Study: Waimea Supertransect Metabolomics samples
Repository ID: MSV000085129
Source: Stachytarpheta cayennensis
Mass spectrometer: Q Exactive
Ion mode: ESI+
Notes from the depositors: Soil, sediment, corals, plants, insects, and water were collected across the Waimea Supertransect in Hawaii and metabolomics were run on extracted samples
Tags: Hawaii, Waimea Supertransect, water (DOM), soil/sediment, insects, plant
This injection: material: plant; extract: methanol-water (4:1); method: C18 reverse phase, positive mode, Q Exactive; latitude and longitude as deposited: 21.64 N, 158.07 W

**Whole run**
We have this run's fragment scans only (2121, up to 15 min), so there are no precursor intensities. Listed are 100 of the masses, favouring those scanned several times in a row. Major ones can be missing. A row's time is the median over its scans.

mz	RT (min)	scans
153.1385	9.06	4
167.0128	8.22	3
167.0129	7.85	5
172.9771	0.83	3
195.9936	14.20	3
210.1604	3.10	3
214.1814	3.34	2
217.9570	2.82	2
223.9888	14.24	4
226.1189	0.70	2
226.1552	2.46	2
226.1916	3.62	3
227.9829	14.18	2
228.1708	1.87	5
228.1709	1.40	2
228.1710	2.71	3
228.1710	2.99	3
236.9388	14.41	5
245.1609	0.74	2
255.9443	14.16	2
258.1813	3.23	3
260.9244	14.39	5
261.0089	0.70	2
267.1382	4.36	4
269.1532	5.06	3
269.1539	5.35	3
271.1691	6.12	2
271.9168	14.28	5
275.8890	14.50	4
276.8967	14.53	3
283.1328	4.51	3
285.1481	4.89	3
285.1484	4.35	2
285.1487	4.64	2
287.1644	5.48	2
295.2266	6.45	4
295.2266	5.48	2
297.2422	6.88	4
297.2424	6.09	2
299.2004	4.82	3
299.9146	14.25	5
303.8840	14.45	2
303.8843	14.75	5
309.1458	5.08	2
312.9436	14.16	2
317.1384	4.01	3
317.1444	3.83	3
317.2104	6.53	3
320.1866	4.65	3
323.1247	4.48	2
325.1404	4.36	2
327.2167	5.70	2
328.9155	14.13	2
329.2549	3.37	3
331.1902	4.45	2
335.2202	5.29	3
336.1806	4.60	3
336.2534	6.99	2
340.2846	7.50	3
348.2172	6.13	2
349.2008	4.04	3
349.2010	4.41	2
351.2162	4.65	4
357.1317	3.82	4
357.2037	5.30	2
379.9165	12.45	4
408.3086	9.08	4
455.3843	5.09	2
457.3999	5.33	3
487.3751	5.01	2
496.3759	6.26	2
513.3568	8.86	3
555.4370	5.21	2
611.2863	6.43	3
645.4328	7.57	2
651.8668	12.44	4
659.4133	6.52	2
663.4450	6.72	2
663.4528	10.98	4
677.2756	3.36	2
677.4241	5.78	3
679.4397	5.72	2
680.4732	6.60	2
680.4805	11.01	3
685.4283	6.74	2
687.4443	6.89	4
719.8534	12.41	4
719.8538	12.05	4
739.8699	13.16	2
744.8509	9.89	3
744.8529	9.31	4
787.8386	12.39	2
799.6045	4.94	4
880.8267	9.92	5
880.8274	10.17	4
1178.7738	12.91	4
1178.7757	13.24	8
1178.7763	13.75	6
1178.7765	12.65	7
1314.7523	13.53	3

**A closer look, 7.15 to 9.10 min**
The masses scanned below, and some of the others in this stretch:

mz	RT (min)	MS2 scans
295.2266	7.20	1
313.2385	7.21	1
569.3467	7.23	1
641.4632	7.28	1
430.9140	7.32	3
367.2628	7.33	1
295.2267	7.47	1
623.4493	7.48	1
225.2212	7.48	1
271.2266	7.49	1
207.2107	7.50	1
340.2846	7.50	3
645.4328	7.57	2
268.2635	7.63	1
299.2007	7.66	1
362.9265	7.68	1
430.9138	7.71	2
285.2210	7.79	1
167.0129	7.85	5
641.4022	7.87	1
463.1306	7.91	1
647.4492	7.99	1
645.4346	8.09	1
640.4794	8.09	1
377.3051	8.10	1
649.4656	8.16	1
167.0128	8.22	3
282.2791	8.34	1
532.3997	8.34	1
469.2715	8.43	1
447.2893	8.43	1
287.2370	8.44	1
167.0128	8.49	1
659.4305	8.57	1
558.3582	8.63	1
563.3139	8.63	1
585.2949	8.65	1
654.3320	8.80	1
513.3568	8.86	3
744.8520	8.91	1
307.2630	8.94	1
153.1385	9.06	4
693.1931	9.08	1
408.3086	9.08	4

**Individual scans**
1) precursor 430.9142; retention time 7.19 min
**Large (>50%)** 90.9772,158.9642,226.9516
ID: Reads as salt cluster ion.

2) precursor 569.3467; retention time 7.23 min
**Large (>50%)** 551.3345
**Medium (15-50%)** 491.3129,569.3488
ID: Ion formula probably C32H50NaO7+.
Peak assignments: m/z 569.3488 precursor | m/z 551.3345 C32H48NaO6+ | m/z 491.3129 C30H44NaO4+

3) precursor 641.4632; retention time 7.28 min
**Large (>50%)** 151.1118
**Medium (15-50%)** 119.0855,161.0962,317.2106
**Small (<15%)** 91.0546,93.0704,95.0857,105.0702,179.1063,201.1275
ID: Tentative formulas, best first: C36H65O9+ 0.73. The first would be C36H64O9 as [M+H]+. If C36H65O9+: fragments: 317.2106 C20H29O3+, 201.1275 C14H17O+, 179.1063 C11H15O2+, 161.0962 C11H13O+, 151.1118 C10H15O+, 119.0855 C9H11+, 105.0702 C8H9+, 95.0857 C7H11+, 93.0704 C7H9+, 91.0546 C7H7+. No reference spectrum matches.

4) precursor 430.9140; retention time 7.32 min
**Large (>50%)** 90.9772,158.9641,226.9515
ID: Reads as salt cluster ion.

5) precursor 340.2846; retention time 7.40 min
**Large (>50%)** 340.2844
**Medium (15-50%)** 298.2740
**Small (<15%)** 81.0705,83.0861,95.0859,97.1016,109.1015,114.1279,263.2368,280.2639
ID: Composition C20H38NO3+; not identified further.
Peak assignments: m/z 340.2844 precursor | m/z 298.2740 C18H36NO2+ | m/z 280.2639 C18H34NO+ | m/z 263.2368 C18H31O+ | m/z 114.1279 C7H16N+ | m/z 109.1015 C8H13+ | m/z 97.1016 C7H13+ | m/z 95.0859 C7H11+ | m/z 83.0861 C6H11+ | m/z 81.0705 C6H9+

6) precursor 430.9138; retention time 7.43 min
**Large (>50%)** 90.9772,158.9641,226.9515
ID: Reads as salt cluster ion.

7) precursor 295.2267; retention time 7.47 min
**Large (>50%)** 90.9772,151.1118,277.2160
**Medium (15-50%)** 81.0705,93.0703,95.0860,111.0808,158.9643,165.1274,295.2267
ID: Composition C18H31O3+; not identified further.
Peak assignments: m/z 295.2267 precursor | m/z 277.2160 C18H29O2+ | m/z 165.1274 C11H17O+ | m/z 151.1118 C10H15O+ | m/z 111.0808 C7H11O+ | m/z 95.0860 C7H11+ | m/z 93.0703 C7H9+ | m/z 81.0705 C6H9+

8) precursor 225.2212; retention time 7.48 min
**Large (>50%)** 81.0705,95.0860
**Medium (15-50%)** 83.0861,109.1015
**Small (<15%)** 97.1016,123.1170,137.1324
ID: Composition C15H29O+; not identified further.
Peak assignments: m/z 137.1324 C10H17+ | m/z 123.1170 C9H15+ | m/z 109.1015 C8H13+ | m/z 97.1016 C7H13+ | m/z 95.0860 C7H11+ | m/z 83.0861 C6H11+ | m/z 81.0705 C6H9+

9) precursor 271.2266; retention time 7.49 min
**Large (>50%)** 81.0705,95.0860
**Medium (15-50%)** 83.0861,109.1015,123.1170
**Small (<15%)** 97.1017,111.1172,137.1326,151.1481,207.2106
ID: C16H31O3+; most likely C16H30O3 as [M+H]+. No structure assigned.
Peak assignments: m/z 207.2106 C15H27+ | m/z 151.1481 C11H19+ | m/z 137.1326 C10H17+ | m/z 123.1170 C9H15+ | m/z 111.1172 C8H15+ | m/z 109.1015 C8H13+ | m/z 97.1017 C7H13+ | m/z 95.0860 C7H11+ | m/z 83.0861 C6H11+ | m/z 81.0705 C6H9+

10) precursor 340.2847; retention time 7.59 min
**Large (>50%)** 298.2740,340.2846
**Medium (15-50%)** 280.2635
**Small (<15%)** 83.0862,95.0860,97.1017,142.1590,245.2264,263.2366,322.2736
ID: Composition C20H38NO3+; not identified further.
Peak assignments: m/z 340.2846 precursor | m/z 322.2736 C20H36NO2+ | m/z 298.2740 C18H36NO2+ | m/z 280.2635 C18H34NO+ | m/z 263.2366 C18H31O+ | m/z 245.2264 C18H29+ | m/z 142.1590 C9H20N+ | m/z 97.1017 C7H13+ | m/z 95.0860 C7H11+ | m/z 83.0862 C6H11+

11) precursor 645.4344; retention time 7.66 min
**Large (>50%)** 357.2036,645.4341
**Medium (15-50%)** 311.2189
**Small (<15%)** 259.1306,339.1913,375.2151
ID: Tentatively CCCCCCCCCCCCC(=O)OC(CO)COC(=O)CCCC=CCC1C(=O)CC(O)C1C=CC(O)CCCCC or a related isomer (C36H62O8, [M+Na]+). Likely class: Fatty Acyls.
Peak assignments: m/z 645.4341 precursor | m/z 375.2151 C20H32NaO5+ | m/z 357.2036 C20H30NaO4+ | m/z 311.2189 C16H32NaO4+ | m/z 259.1306 C14H20NaO3+

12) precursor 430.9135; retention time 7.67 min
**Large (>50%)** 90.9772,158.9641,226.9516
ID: Reads as salt cluster ion.

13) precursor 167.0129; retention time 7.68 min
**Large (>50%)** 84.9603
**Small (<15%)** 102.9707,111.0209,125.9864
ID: Reads as inorganic or metal-containing ion.

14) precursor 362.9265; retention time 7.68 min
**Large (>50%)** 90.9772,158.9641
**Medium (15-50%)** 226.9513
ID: Reads as salt cluster ion.

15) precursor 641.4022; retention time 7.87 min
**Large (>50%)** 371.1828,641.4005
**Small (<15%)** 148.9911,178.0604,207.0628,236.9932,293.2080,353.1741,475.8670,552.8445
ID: Ion formula probably C36H58NaO8+.
Peak assignments: m/z 641.4005 precursor | m/z 371.1828 C20H28NaO5+ | m/z 353.1741 C20H26NaO4+ | m/z 207.0628 C9H12NaO4+

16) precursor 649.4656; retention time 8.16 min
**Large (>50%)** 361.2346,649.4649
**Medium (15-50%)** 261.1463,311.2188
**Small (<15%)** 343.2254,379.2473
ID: Tentatively CCCCCC(O)C=CC1C(O)CC(O)C1CCCCCCC(=O)OCC(CO)OC(=O)CCCCCCCCCC(C)C or a related isomer (C36H66O8, [M+Na]+). Likely class: Fatty Acyls.
Peak assignments: m/z 649.4649 precursor | m/z 361.2346 C20H34NaO4+ | m/z 343.2254 C20H32NaO3+ | m/z 311.2188 C16H32NaO4+ | m/z 261.1463 C14H22NaO3+

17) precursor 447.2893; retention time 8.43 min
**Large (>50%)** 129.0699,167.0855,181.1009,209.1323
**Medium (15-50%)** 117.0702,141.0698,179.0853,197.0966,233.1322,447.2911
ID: Ion formula probably C30H39O3+.
Peak assignments: m/z 447.2911 precursor | m/z 233.1322 C18H17+ | m/z 209.1323 C16H17+ | m/z 197.0966 C14H13O+ | m/z 181.1009 C14H13+ | m/z 179.0853 C14H11+ | m/z 167.0855 C13H11+ | m/z 141.0698 C11H9+ | m/z 129.0699 C10H9+ | m/z 117.0702 C9H9+

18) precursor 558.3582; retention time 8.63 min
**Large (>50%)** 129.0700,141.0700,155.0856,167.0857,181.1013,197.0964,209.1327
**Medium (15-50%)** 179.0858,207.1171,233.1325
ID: Ion formula probably C36H48NO4+.
Peak assignments: m/z 233.1325 C18H17+ | m/z 209.1327 C16H17+ | m/z 207.1171 C16H15+ | m/z 197.0964 C14H13O+ | m/z 181.1013 C14H13+ | m/z 179.0858 C14H11+ | m/z 167.0857 C13H11+ | m/z 155.0856 C12H11+ | m/z 141.0700 C11H9+ | m/z 129.0700 C10H9+

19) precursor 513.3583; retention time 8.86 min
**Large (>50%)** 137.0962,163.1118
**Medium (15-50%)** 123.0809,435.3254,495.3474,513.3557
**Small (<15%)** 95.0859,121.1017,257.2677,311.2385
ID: Composition C32H49O5+; not identified further.
Peak assignments: m/z 513.3557 precursor | m/z 495.3474 C32H47O4+ | m/z 435.3254 C30H43O2+ | m/z 311.2385 C22H31O+ | m/z 163.1118 C11H15O+ | m/z 137.0962 C9H13O+ | m/z 123.0809 C8H11O+ | m/z 121.1017 C9H13+ | m/z 95.0859 C7H11+

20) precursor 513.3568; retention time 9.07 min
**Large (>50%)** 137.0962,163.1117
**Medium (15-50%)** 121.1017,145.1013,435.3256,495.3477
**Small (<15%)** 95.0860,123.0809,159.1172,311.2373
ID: Composition C32H49O5+; not identified further.
Peak assignments: m/z 495.3477 C32H47O4+ | m/z 435.3256 C30H43O2+ | m/z 311.2373 C22H31O+ | m/z 163.1117 C11H15O+ | m/z 159.1172 C12H15+ | m/z 145.1013 C11H13+ | m/z 137.0962 C9H13O+ | m/z 123.0809 C8H11O+ | m/z 121.1017 C9H13+ | m/z 95.0860 C7H11+

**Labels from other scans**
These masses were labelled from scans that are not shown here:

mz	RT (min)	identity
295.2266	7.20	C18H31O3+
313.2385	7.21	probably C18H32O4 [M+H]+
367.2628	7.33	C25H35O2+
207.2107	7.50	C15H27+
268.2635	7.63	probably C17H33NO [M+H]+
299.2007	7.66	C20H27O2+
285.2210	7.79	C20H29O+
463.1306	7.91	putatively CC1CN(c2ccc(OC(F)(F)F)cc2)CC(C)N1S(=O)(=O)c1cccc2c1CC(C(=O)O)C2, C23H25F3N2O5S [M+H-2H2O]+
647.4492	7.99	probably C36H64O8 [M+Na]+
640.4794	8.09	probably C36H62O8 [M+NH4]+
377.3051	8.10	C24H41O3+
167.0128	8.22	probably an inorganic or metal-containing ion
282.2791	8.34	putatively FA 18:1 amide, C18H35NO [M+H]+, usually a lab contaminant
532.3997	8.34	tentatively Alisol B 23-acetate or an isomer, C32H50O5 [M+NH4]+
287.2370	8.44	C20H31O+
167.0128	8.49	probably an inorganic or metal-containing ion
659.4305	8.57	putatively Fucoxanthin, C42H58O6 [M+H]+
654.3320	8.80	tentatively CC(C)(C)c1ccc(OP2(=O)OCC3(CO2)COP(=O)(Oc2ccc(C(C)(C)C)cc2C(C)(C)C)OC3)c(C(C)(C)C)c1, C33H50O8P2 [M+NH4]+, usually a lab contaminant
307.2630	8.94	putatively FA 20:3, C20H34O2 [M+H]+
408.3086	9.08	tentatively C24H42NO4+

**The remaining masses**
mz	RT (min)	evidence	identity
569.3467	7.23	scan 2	tentatively C32H50NaO7+
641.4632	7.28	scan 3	not assigned
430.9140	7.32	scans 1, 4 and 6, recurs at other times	probably a salt cluster ion (perhaps background, or a peak's tail)
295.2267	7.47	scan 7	C18H31O3+
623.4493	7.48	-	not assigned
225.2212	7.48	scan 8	C15H29O+
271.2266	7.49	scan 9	probably C16H30O3 [M+H]+
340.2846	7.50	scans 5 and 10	C20H38NO3+
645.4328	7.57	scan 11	tentatively CCCCCCCCCCCCC(=O)OC(CO)COC(=O)CCCC=CCC1C(=O)CC(O)C1C=CC(O)CCCCC or an isomer, C36H62O8 [M+Na]+
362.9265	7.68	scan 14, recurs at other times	probably a salt cluster ion (perhaps background, or a peak's tail)
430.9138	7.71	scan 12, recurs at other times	probably a salt cluster ion (perhaps background, or a peak's tail)
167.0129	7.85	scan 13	probably an inorganic or metal-containing ion
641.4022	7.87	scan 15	tentatively C36H58NaO8+
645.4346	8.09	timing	probably [M+Na]+ of the molecule that gives 640.4794 (C36H62O8)
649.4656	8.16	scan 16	tentatively CCCCCC(O)C=CC1C(O)CC(O)C1CCCCCCC(=O)OCC(CO)OC(=O)CCCCCCCCCC(C)C or an isomer, C36H66O8 [M+Na]+
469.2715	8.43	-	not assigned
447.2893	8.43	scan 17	tentatively C30H39O3+
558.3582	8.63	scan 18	tentatively C36H48NO4+
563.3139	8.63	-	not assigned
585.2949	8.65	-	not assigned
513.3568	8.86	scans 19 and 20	C32H49O5+
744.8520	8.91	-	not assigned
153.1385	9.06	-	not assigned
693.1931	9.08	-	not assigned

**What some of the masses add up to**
- At 8.09 min, 2 masses probably come from one molecule, C36H62O8: 640.4794 [M+NH4]+ and 645.4346 [M+Na]+.